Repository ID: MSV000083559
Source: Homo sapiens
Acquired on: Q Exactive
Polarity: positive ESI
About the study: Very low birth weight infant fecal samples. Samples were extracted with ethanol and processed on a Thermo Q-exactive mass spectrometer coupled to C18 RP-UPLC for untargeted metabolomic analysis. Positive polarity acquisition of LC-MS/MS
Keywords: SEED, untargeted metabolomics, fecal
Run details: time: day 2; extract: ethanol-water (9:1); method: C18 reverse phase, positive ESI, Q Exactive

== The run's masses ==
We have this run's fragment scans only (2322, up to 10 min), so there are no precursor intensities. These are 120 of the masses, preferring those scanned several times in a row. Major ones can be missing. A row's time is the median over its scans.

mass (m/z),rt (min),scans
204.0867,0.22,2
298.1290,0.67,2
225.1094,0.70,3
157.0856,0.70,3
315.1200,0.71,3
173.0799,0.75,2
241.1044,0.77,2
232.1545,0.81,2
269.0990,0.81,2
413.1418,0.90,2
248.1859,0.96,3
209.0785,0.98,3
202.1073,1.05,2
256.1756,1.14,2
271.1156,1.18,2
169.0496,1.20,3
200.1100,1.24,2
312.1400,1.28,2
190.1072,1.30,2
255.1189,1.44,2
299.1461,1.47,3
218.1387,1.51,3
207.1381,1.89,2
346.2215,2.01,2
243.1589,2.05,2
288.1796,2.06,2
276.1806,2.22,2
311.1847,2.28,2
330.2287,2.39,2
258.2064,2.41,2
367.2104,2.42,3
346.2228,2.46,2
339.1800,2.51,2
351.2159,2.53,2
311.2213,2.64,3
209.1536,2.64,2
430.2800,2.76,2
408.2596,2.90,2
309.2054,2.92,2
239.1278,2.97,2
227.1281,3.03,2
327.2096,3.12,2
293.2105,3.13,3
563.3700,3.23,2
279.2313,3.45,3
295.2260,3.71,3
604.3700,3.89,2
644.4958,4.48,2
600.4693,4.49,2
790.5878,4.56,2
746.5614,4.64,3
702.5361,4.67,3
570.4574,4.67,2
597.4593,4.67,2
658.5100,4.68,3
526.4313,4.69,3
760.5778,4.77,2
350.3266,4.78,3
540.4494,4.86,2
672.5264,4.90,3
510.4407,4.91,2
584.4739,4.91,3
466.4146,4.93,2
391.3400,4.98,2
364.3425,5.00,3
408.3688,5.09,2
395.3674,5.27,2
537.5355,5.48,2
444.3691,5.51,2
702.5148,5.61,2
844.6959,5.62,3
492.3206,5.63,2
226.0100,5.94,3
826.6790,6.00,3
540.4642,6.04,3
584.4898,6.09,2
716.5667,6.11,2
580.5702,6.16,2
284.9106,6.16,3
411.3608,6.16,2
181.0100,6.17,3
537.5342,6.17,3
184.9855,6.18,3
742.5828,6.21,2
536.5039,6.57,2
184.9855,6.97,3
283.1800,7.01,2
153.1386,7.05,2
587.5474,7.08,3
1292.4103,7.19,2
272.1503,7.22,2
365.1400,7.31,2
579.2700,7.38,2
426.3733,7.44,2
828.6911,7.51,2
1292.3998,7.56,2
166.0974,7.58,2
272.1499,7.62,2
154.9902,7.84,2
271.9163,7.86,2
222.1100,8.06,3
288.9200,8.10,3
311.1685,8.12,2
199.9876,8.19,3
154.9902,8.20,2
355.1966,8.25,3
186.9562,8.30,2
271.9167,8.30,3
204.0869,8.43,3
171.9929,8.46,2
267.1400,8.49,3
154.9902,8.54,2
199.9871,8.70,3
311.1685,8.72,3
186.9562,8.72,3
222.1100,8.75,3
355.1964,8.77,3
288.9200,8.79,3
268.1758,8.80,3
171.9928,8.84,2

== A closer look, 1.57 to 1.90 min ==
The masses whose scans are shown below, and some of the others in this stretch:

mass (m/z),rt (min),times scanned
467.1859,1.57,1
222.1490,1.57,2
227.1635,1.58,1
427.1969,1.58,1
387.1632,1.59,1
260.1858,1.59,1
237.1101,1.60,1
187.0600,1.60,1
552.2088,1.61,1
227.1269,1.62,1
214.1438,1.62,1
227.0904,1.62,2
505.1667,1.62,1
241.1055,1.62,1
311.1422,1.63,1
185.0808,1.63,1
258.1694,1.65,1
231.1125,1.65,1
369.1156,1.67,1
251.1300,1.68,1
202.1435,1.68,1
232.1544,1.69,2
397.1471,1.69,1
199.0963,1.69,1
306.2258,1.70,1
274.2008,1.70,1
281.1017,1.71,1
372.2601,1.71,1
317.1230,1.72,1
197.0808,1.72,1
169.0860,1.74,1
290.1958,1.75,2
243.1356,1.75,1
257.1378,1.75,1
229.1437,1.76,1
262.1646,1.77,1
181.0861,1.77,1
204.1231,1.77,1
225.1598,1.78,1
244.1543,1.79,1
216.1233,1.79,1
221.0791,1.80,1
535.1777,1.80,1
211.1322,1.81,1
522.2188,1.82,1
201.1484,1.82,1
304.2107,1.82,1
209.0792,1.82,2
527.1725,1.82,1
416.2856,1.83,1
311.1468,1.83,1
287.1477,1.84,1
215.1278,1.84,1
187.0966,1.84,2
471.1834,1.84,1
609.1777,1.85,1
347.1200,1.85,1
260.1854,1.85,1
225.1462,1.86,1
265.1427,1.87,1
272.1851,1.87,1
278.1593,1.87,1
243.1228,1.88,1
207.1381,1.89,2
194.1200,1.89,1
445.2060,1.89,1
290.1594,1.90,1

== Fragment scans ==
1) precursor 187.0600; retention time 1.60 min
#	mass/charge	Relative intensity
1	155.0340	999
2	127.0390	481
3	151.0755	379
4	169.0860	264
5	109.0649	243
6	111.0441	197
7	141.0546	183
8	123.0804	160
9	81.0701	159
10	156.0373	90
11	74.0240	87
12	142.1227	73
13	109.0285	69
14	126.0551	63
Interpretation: C8H11O5+; most likely C8H10O5 as [M+H]+. No structure assigned.
Ranked candidates for C8H10O5 [M+H]+:
methyl 2-(3-methoxy-5-oxo-2H-furan-2-yl)acetate, COC(=O)CC1OC(=O)C=C1OC (14%)
methyl 4-methoxy-2-methyl-5-oxo-2H-furan-3-carboxylate, COC(=O)C1=C(OC)C(=O)OC1C (3%)
none of these (83%)
Peak formulas, by exact mass:
81.0701 C6H9+
109.0285 C6H5O2+
109.0649 C7H9O+
111.0441 C6H7O2+
127.0390 C6H7O3+
141.0546 C7H9O3+
155.0340 C7H7O4+

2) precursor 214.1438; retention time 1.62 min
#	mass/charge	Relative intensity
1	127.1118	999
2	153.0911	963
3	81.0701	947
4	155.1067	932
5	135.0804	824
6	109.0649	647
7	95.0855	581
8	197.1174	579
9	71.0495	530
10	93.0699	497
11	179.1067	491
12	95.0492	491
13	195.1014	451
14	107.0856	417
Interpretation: C11H20NO3+; most likely C11H16O3 as [M+NH4]+. No structure assigned.
Peak formulas, by exact mass:
71.0495 C4H7O+
81.0701 C6H9+
93.0699 C7H9+
95.0492 C6H7O+
95.0855 C7H11+
107.0856 C8H11+
109.0649 C7H9O+
127.1118 C8H15O+
135.0804 C9H11O+
153.0911 C9H13O2+
155.1067 C9H15O2+
179.1067 C11H15O2+
197.1174 C11H17O3+

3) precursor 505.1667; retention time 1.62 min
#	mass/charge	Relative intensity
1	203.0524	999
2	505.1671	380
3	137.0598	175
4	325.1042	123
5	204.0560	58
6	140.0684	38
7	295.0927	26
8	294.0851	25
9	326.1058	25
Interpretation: [M+Na]+ of Hovetrichoside A (C23H30O11); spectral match. COc1cc(C(CO)C(OC2OC(CO)C(O)C(O)C2O)c2ccc(O)c(OC)c2)ccc1O Isomers are not excluded. Compound class: Stilbenes.
Peak formulas, by exact mass:
137.0598 C8H9O2+
203.0524 C6H12NaO6+
295.0927 C16H16NaO4+
325.1042 C17H18NaO5+
505.1671 C23H30NaO11+ precursor

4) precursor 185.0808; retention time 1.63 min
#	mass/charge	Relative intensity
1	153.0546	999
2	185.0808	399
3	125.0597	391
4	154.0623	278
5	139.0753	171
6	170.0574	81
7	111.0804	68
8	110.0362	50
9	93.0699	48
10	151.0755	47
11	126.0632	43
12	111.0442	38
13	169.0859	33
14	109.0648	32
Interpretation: [M+H]+, C9H12O4, COc1cc(O)cc(OC)c1OC, 3,4,5-Trimethoxyphenol [level 2]. Compound class: Benzenoids / Phenols.
Peak formulas, by exact mass:
111.0442 C6H7O2+
125.0597 C7H9O2+
153.0546 C8H9O3+
154.0623 C8H10O3+•
185.0808 C9H13O4+ precursor

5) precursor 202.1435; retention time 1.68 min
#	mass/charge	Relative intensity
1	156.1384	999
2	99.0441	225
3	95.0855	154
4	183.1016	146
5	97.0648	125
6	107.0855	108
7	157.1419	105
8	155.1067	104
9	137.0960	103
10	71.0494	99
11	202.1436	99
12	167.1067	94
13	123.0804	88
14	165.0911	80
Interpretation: The ion is C10H20NO3+.
Peak formulas, by exact mass:
71.0494 C4H7O+
95.0855 C7H11+
97.0648 C6H9O+
99.0441 C5H7O2+
107.0855 C8H11+
123.0804 C8H11O+
137.0960 C9H13O+
155.1067 C9H15O2+
156.1384 C9H18NO+
167.1067 C10H15O2+
202.1436 C10H20NO3+ precursor

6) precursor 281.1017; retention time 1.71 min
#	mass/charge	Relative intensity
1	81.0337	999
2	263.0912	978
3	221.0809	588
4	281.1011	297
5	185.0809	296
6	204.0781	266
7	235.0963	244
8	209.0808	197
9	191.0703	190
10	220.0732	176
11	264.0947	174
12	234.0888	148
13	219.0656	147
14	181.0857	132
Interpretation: The ion is C14H17O6+.
Peak formulas, by exact mass:
81.0337 C5H5O+
181.0857 C10H13O3+
185.0809 C9H13O4+
191.0703 C11H11O3+
204.0781 C12H12O3+•
209.0808 C11H13O4+
219.0656 C12H11O4+
220.0732 C12H12O4+•
221.0809 C12H13O4+
234.0888 C13H14O4+•
235.0963 C13H15O4+
263.0912 C14H15O5+
281.1011 C14H17O6+ precursor

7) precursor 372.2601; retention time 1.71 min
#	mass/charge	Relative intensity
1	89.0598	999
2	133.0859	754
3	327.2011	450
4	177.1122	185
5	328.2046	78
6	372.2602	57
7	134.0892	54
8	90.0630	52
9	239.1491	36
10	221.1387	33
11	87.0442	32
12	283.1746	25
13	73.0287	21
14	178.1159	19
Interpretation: C16H38NO8+; most likely C16H34O8 as [M+NH4]+. No structure assigned. Class: Organooxygen compounds.
Ranked candidates for C16H34O8 [M+NH4]+:
CCOCCOCCOCCOCCOCCOCCOCCO (20%)
none of these (80%)
Peak formulas, by exact mass:
89.0598 C4H9O2+
133.0859 C6H13O3+
177.1122 C8H17O4+
327.2011 C14H31O8+
372.2602 C16H38NO8+ precursor

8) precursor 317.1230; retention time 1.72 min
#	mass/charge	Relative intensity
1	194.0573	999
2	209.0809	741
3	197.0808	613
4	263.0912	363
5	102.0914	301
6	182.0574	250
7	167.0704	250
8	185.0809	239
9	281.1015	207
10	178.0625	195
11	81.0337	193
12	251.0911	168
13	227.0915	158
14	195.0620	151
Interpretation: C14H21O8+; most likely C14H20O8 as [M+H]+. No structure assigned.
Peak formulas, by exact mass:
81.0337 C5H5O+
167.0704 C9H11O3+
178.0625 C10H10O3+•
182.0574 C9H10O4+•
185.0809 C9H13O4+
194.0573 C10H10O4+•
197.0808 C10H13O4+
209.0809 C11H13O4+
227.0915 C11H15O5+
251.0911 C13H15O5+
263.0912 C14H15O5+
281.1015 C14H17O6+

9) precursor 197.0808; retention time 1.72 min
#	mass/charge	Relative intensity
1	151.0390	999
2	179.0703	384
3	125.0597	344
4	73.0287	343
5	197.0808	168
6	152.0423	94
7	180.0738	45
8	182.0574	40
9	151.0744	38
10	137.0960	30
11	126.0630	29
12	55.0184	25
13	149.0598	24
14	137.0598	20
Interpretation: The ion is C10H13O4+. Class: Organooxygen compounds.
Peak formulas, by exact mass:
73.0287 C3H5O2+
125.0597 C7H9O2+
151.0390 C8H7O3+
179.0703 C10H11O3+
197.0808 C10H13O4+ precursor

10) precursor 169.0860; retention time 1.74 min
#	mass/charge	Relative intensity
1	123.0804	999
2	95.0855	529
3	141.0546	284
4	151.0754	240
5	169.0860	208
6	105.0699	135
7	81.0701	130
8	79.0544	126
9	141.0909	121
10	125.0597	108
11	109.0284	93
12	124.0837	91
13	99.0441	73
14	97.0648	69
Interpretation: The ion is C9H13O3+.
Peak formulas, by exact mass:
79.0544 C6H7+
81.0701 C6H9+
95.0855 C7H11+
97.0648 C6H9O+
99.0441 C5H7O2+
105.0699 C8H9+
109.0284 C6H5O2+
123.0804 C8H11O+
125.0597 C7H9O2+
141.0546 C7H9O3+
141.0909 C8H13O2+
151.0754 C9H11O2+
169.0860 C9H13O3+ precursor

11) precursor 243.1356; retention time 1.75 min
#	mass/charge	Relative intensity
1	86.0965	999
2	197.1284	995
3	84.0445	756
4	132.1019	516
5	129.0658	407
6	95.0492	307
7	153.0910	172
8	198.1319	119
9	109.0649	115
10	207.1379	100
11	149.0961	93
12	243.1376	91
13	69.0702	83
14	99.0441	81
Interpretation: C11H19N2O4+; most likely C11H18N2O4 as [M+H]+. No structure assigned. Class: Carboxylic acids and derivatives.
Ranked candidates for C11H18N2O4 [M+H]+:
Pyroglutamylleucine, CC(C)CC(NC(=O)C1CCC(=O)N1)C(=O)O (13%)
CC(C)CC1NC(=O)C(CCC(=O)O)NC1=O (3%)
none of these (84%)
Peak formulas, by exact mass:
69.0702 C5H9+
84.0445 C4H6NO+
86.0965 C5H12N+
95.0492 C6H7O+
99.0441 C5H7O2+
109.0649 C7H9O+
129.0658 C5H9N2O2+
132.1019 C6H14NO2+
149.0961 C10H13O+
153.0910 C9H13O2+
197.1284 C10H17N2O2+

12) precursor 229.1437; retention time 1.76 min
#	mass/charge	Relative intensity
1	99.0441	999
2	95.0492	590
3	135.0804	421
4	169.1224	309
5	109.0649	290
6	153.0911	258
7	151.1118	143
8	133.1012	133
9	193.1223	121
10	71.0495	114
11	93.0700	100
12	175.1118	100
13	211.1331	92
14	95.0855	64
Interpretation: C12H21O4+; most likely C12H20O4 as [M+H]+. No structure assigned.
Peak formulas, by exact mass:
71.0495 C4H7O+
93.0700 C7H9+
95.0492 C6H7O+
95.0855 C7H11+
99.0441 C5H7O2+
109.0649 C7H9O+
133.1012 C10H13+
135.0804 C9H11O+
151.1118 C10H15O+
153.0911 C9H13O2+
169.1224 C10H17O2+
175.1118 C12H15O+
193.1223 C12H17O2+
211.1331 C12H19O3+

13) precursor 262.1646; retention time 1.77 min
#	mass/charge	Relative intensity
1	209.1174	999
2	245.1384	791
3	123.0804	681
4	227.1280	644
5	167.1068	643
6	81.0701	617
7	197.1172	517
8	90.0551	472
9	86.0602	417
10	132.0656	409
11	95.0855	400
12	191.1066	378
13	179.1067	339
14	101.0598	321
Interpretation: The ion is C12H24NO5+.
Peak formulas, by exact mass:
81.0701 C6H9+
95.0855 C7H11+
101.0598 C5H9O2+
123.0804 C8H11O+
167.1068 C10H15O2+
179.1067 C11H15O2+
191.1066 C12H15O2+
197.1172 C11H17O3+
209.1174 C12H17O3+
227.1280 C12H19O4+
245.1384 C12H21O5+

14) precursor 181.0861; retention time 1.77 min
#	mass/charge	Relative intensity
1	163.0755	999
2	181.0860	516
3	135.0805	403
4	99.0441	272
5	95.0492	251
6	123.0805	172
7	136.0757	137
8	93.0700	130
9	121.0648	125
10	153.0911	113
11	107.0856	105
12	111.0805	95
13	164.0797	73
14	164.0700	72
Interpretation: The ion is C10H13O3+.
Peak formulas, by exact mass:
93.0700 C7H9+
95.0492 C6H7O+
99.0441 C5H7O2+
107.0856 C8H11+
111.0805 C7H11O+
121.0648 C8H9O+
123.0805 C8H11O+
135.0805 C9H11O+
153.0911 C9H13O2+
163.0755 C10H11O2+
181.0860 C10H13O3+ precursor

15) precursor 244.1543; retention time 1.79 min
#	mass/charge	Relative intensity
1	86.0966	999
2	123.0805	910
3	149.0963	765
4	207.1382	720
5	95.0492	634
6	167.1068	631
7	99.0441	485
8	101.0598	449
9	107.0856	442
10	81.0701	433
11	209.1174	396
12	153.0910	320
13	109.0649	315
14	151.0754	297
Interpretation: The ion is C12H22NO4+.
Peak formulas, by exact mass:
81.0701 C6H9+
95.0492 C6H7O+
99.0441 C5H7O2+
101.0598 C5H9O2+
107.0856 C8H11+
109.0649 C7H9O+
123.0805 C8H11O+
149.0963 C10H13O+
151.0754 C9H11O2+
153.0910 C9H13O2+
167.1068 C10H15O2+
209.1174 C12H17O3+

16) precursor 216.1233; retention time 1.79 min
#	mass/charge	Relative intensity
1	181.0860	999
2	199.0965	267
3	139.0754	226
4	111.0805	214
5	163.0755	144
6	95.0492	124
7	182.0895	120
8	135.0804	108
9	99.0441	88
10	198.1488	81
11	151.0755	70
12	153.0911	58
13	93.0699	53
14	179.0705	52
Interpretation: C10H18NO4+; most likely C10H14O4 as [M+NH4]+. No structure assigned.
Ranked candidates for C10H14O4 [M+NH4]+:
1-(2-methyl-5-oxooxolan-2-yl)pentane-1,4-dione, CC(=O)CCC(=O)C1(C)CCC(=O)O1 (15%)
5-methyl-5-[(5-oxooxolan-2-yl)methyl]oxolan-2-one, CC1(CC2CCC(=O)O2)CCC(=O)O1 (3%)
none of these (82%)
Peak formulas, by exact mass:
93.0699 C7H9+
95.0492 C6H7O+
99.0441 C5H7O2+
111.0805 C7H11O+
135.0804 C9H11O+
139.0754 C8H11O2+
151.0755 C9H11O2+
153.0911 C9H13O2+
163.0755 C10H11O2+
181.0860 C10H13O3+
199.0965 C10H15O4+

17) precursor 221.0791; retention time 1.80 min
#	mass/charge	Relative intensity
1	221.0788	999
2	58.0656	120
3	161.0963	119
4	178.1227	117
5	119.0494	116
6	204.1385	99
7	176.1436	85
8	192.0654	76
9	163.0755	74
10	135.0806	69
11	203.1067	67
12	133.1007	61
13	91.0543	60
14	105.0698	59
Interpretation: Comes out with scan 16, and together they fit one molecule, C10H14O4, as [M+NH4]+ there and [M+Na]+ here. That would make the ion C10H14NaO4+.

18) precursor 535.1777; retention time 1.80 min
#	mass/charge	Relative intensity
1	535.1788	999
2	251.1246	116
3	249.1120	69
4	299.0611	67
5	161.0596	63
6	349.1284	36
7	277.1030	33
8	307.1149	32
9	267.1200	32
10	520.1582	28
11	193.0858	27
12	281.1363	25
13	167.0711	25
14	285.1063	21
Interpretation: Ion formula probably C24H32NaO12+. This scan alone may not settle the call.
Peak formulas, by exact mass:
161.0596 C10H9O2+
167.0711 C9H11O3+
193.0858 C11H13O3+
249.1120 C14H17O4+
251.1246 C12H20NaO4+
267.1200 C12H20NaO5+
281.1363 C13H22NaO5+
299.0611 C9H15O11+
307.1149 C14H20NaO6+
520.1582 C23H29NaO12+•
535.1788 C24H32NaO12+ precursor

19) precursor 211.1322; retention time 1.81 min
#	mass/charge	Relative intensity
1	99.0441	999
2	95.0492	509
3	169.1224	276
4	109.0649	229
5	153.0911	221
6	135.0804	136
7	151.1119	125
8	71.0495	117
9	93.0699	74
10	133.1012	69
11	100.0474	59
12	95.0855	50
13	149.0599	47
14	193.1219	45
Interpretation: Appears at about the same time as scan 12, and together they fit one molecule, C12H20O4, as [M+H]+ there and [M+H-H2O]+ here. That would make the ion C12H19O3+.
Peak formulas, by exact mass:
71.0495 C4H7O+
93.0699 C7H9+
95.0492 C6H7O+
95.0855 C7H11+
99.0441 C5H7O2+
109.0649 C7H9O+
133.1012 C10H13+
135.0804 C9H11O+
149.0599 C9H9O2+
151.1119 C10H15O+
153.0911 C9H13O2+
169.1224 C10H17O2+
193.1219 C12H17O2+

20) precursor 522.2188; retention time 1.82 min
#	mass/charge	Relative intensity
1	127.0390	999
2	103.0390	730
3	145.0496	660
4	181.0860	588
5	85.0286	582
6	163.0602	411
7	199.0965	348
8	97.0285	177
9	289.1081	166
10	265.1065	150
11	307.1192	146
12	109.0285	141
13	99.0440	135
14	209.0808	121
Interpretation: C22H36NO13+; most likely C22H32O13 as [M+NH4]+. No structure assigned.
Peak formulas, by exact mass:
85.0286 C4H5O2+
97.0285 C5H5O2+
99.0440 C5H7O2+
103.0390 C4H7O3+
109.0285 C6H5O2+
127.0390 C6H7O3+
145.0496 C6H9O4+
163.0602 C6H11O5+
181.0860 C10H13O3+
199.0965 C10H15O4+
209.0808 C11H13O4+
265.1065 C14H17O5+

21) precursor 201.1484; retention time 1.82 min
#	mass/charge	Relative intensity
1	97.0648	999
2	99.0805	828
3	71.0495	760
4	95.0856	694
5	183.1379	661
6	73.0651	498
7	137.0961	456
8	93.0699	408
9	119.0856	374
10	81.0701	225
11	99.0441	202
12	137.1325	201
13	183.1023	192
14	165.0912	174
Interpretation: The ion is C11H21O3+.
Peak formulas, by exact mass:
71.0495 C4H7O+
73.0651 C4H9O+
81.0701 C6H9+
93.0699 C7H9+
95.0856 C7H11+
97.0648 C6H9O+
99.0441 C5H7O2+
99.0805 C6H11O+
119.0856 C9H11+
137.0961 C9H13O+
137.1325 C10H17+
183.1379 C11H19O2+

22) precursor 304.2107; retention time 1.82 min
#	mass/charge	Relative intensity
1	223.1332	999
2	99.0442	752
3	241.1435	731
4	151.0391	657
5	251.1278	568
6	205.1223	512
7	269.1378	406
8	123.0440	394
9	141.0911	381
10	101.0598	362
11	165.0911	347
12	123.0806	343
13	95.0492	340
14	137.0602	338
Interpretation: Ion formula probably C15H30NO5+. Another ion of the same compound would help confirm this.
Peak formulas, by exact mass:
95.0492 C6H7O+
99.0442 C5H7O2+
101.0598 C5H9O2+
123.0440 C7H7O2+
123.0806 C8H11O+
137.0602 C8H9O2+
141.0911 C8H13O2+
151.0391 C8H7O3+
165.0911 C10H13O2+
205.1223 C13H17O2+
223.1332 C13H19O3+
241.1435 C13H21O4+

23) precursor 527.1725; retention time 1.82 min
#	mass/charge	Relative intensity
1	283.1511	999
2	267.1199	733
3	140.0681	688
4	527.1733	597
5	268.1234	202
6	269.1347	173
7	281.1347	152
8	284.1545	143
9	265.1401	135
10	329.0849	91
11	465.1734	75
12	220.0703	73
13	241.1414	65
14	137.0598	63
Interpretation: Comes out with scan 20, and the two masses fit one molecule, C22H32O13, as [M+NH4]+ there and [M+Na]+ here. So this ion is probably C22H32NaO13+.
Peak formulas, by exact mass:
137.0598 C8H9O2+
241.1414 C11H22NaO4+
265.1401 C13H22NaO4+
267.1199 C12H20NaO5+
269.1347 C12H22NaO5+
283.1511 C13H24NaO5+
465.1734 C21H30NaO10+
527.1733 C22H32NaO13+ precursor

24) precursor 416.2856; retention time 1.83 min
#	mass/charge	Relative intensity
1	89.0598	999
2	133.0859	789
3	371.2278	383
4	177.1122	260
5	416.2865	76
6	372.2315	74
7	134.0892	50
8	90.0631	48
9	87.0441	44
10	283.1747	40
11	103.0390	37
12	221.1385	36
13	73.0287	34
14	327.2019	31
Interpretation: C18H42NO9+; most likely C18H38O9 as [M+NH4]+. No structure assigned. Class: Organooxygen compounds.
Ranked candidates for C18H38O9 [M+NH4]+:
3,6,9,12,15,18,21,24-octaoxahexacosan-1-ol, CCOCCOCCOCCOCCOCCOCCOCCOCCO (41%)
none of these (59%)
Peak formulas, by exact mass:
87.0441 C4H7O2+
89.0598 C4H9O2+
133.0859 C6H13O3+
177.1122 C8H17O4+
283.1747 C12H27O7+
371.2278 C16H35O9+
416.2865 C18H42NO9+ precursor

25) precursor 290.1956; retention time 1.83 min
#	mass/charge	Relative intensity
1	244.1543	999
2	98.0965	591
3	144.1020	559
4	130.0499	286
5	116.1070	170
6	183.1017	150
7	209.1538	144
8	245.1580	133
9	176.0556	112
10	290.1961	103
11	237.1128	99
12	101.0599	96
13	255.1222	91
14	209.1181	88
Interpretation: Ion formula probably C14H28NO5+. This scan alone may not settle the call.
Peak formulas, by exact mass:
98.0965 C6H12N+
101.0599 C5H9O2+
116.1070 C6H14NO+
130.0499 C5H8NO3+
144.1020 C7H14NO2+
176.0556 C6H10NO5+
209.1181 C12H17O3+
209.1538 C13H21O2+
244.1543 C12H22NO4+
290.1961 C14H28NO5+ precursor

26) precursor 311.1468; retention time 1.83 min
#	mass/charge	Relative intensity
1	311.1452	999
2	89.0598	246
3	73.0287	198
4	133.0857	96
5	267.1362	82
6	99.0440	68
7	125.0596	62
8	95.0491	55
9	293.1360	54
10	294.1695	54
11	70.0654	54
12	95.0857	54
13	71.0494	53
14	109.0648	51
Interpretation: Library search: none. Tentative formulas, best first: C11H23N2O8+ 0.13. Precursor loses H2O to 293.1360. By mass alone: 95.0857 C7H11+, 89.0598 C4H9O2+, 73.0287 C3H5O2+, 70.0654 C4H8N+.

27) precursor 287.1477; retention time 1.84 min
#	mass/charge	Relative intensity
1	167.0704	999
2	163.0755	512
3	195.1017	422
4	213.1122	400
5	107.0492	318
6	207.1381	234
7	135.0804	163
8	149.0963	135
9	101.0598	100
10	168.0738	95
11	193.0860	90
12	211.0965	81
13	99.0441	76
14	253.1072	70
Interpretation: C14H23O6+; most likely C14H22O6 as [M+H]+. No structure assigned.
Ranked candidates for C14H22O6 [M+H]+:
COc1cc(CCCO)cc(OC)c1OC(CO)CO (14%)
none of these (86%)
Peak formulas, by exact mass:
99.0441 C5H7O2+
101.0598 C5H9O2+
107.0492 C7H7O+
135.0804 C9H11O+
149.0963 C10H13O+
167.0704 C9H11O3+
193.0860 C11H13O3+
195.1017 C11H15O3+
207.1381 C13H19O2+
211.0965 C11H15O4+
213.1122 C11H17O4+
253.1072 C13H17O5+

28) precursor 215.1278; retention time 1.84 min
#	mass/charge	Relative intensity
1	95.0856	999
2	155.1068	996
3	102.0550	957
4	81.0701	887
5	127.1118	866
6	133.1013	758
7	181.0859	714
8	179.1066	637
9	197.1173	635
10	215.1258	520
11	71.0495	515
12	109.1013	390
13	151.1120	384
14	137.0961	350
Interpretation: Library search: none. No confident formula. Precursor loses H2O to 197.1173, 2 H2O to 179.1066, C2H4O2 to 155.1068, CH2O2 + H2O to 151.1120. By mass alone: 109.1013 C8H13+, 95.0856 C7H11+, 81.0701 C6H9+.

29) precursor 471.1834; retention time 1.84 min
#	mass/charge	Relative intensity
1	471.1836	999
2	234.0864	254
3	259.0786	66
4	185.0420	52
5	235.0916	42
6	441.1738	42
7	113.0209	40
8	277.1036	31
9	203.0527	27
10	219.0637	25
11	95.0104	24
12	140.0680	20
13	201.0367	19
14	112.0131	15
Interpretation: C20H32NaO11+; most likely C20H32O11 as [M+Na]+. No structure assigned. Class: Benzene and substituted derivatives.
Ranked candidates for C20H32O11 [M+Na]+:
COc1cc(CCCO)cc(OC)c1OC(CO)COC1OC(CO)C(O)C(O)C1O (in silico) (19%)
COc1cc(OC(CO)COC2OC(CO)C(O)C(O)C2O)c(OC)cc1CCCO (13%)
none of these (68%)
Peak formulas, by exact mass:
95.0104 C3H4NaO2+
113.0209 C3H6NaO3+
185.0420 C6H10NaO5+
201.0367 C6H10NaO6+
203.0527 C6H12NaO6+
234.0864 C11H15NaO4+•
259.0786 C9H16NaO7+
277.1036 C13H18NaO5+
441.1738 C19H30NaO10+
471.1836 C20H32NaO11+ precursor

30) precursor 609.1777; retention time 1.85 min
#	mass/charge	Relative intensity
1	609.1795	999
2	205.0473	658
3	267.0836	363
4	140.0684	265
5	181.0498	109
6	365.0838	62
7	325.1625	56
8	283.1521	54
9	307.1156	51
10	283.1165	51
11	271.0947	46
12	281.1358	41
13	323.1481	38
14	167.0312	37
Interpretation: C26H34NaO15+; most likely C26H34O15 as [M+Na]+. No structure assigned.
Ranked candidates for C26H34O15 [M+Na]+:
COc1cc(C(=O)OCC2OC(OC(CO)C(O)c3cc(OC)c(O)c(OC)c3)C(O)C(O)C2O)cc(OC)c1O (16%)
none of these (84%)
Peak formulas, by exact mass:
167.0312 C6H8NaO4+
181.0498 C9H9O4+
205.0473 C9H10NaO4+
267.0836 C11H16NaO6+
281.1358 C13H22NaO5+
365.0838 C15H18NaO9+
609.1795 C26H34NaO15+ precursor

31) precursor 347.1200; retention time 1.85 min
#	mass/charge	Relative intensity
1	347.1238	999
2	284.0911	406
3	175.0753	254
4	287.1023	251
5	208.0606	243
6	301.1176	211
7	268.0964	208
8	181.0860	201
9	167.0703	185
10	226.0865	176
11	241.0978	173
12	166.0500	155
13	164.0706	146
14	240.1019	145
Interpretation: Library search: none. No confident formula.

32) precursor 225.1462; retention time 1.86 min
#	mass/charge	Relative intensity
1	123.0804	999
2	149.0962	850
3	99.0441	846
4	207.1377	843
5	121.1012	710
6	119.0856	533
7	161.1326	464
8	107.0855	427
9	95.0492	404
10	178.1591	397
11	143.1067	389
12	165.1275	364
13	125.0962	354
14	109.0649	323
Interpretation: C13H21O3+; most likely C13H20O3 as [M+H]+. No structure assigned.
Peak formulas, by exact mass:
95.0492 C6H7O+
99.0441 C5H7O2+
107.0855 C8H11+
109.0649 C7H9O+
119.0856 C9H11+
121.1012 C9H13+
123.0804 C8H11O+
125.0962 C8H13O+
143.1067 C8H15O2+
149.0962 C10H13O+
161.1326 C12H17+
165.1275 C11H17O+
207.1377 C13H19O2+

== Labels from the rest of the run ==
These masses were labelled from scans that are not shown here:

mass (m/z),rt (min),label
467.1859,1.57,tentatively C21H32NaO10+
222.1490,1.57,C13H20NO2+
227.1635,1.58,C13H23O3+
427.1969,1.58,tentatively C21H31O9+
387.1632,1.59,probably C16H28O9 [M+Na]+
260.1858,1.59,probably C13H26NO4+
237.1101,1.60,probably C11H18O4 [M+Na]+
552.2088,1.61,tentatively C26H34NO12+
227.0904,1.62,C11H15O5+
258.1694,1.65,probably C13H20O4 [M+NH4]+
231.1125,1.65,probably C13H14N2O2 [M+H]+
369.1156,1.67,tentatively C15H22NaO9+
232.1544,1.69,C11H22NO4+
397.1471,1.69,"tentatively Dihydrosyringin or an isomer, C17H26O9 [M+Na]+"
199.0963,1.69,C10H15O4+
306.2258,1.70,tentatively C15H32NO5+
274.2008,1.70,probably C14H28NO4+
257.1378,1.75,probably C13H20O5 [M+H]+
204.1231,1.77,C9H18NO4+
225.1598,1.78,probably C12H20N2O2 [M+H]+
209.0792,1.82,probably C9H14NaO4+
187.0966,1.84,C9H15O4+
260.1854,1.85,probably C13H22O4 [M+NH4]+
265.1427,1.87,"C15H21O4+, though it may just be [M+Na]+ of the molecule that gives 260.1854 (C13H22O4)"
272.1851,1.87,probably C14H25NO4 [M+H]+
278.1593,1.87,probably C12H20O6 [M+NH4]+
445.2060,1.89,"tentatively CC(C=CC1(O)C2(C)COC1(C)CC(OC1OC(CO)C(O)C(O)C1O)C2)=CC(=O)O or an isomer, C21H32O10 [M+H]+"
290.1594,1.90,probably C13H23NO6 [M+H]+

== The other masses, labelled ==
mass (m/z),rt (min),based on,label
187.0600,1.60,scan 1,probably C8H10O5 [M+H]+
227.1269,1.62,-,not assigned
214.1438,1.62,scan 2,probably C11H16O3 [M+NH4]+
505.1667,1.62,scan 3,"putatively Hovetrichoside A or an isomer, C23H30O11 [M+Na]+"
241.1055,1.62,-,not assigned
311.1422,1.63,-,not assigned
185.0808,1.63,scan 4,"putatively 3,4,5-Trimethoxyphenol, C9H12O4 [M+H]+"
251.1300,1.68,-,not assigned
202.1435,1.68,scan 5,C10H20NO3+
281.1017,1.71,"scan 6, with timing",probably [M+H-2H2O]+ of the molecule that gives 317.1230 (C14H20O8)
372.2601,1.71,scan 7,"probably C16H34O8 [M+NH4]+, in a PEG-type series, so probably a contaminant"
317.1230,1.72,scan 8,probably C14H20O8 [M+H]+
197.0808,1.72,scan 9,C10H13O4+
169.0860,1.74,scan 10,C9H13O3+
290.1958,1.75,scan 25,tentatively C14H28NO5+
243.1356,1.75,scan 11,probably C11H18N2O4 [M+H]+
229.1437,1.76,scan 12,probably C12H20O4 [M+H]+
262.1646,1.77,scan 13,C12H24NO5+
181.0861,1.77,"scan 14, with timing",probably [M+H-H2O]+ of the molecule that gives 216.1233 (C10H14O4)
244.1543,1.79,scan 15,C12H22NO4+
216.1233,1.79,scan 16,probably C10H14O4 [M+NH4]+
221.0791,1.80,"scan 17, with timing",probably [M+Na]+ of the molecule that gives 216.1233 (C10H14O4)
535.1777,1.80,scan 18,tentatively C24H32NaO12+
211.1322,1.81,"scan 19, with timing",probably [M+H-H2O]+ of the molecule that gives 229.1437 (C12H20O4)
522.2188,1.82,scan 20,probably C22H32O13 [M+NH4]+
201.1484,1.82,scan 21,C11H21O3+
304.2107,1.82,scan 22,tentatively C15H30NO5+
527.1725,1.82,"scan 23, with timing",probably [M+Na]+ of the molecule that gives 522.2188 (C22H32O13)
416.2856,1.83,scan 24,"probably C18H38O9 [M+NH4]+, in a PEG-type series, so probably a contaminant"
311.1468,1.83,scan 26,not assigned
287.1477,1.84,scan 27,probably C14H22O6 [M+H]+
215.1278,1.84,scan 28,not assigned
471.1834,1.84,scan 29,probably C20H32O11 [M+Na]+
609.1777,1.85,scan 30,probably C26H34O15 [M+Na]+
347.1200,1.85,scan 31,not assigned
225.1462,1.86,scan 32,probably C13H20O3 [M+H]+
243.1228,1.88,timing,probably [M+H-H2O]+ of the molecule that gives 278.1593 (C12H20O6)
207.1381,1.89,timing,probably [M+H-2H2O]+ of the molecule that gives 260.1854 (C13H22O4)
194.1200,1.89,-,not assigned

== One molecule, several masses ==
- At 1.72 min, 2 masses probably come from one molecule, C14H20O8: 317.1230 [M+H]+ and 281.1017 [M+H-2H2O]+.
- At 1.76 min, 2 masses probably come from one molecule, C12H20O4: 229.1437 [M+H]+ and 211.1322 [M+H-H2O]+.
- At 1.79 min, 3 masses probably come from one molecule, C10H14O4: 216.1233 [M+NH4]+, 221.0791 [M+Na]+ and 181.0861 [M+H-H2O]+.
- At 1.82 min, 2 masses probably come from one molecule, C22H32O13: 522.2188 [M+NH4]+ and 527.1725 [M+Na]+.
- At 1.85 min, 2 masses probably come from one molecule, C13H22O4: 260.1854 [M+NH4]+ and 207.1381 [M+H-2H2O]+.
- At 1.87 min, 2 masses probably come from one molecule, C12H20O6: 278.1593 [M+NH4]+ and 243.1228 [M+H-H2O]+.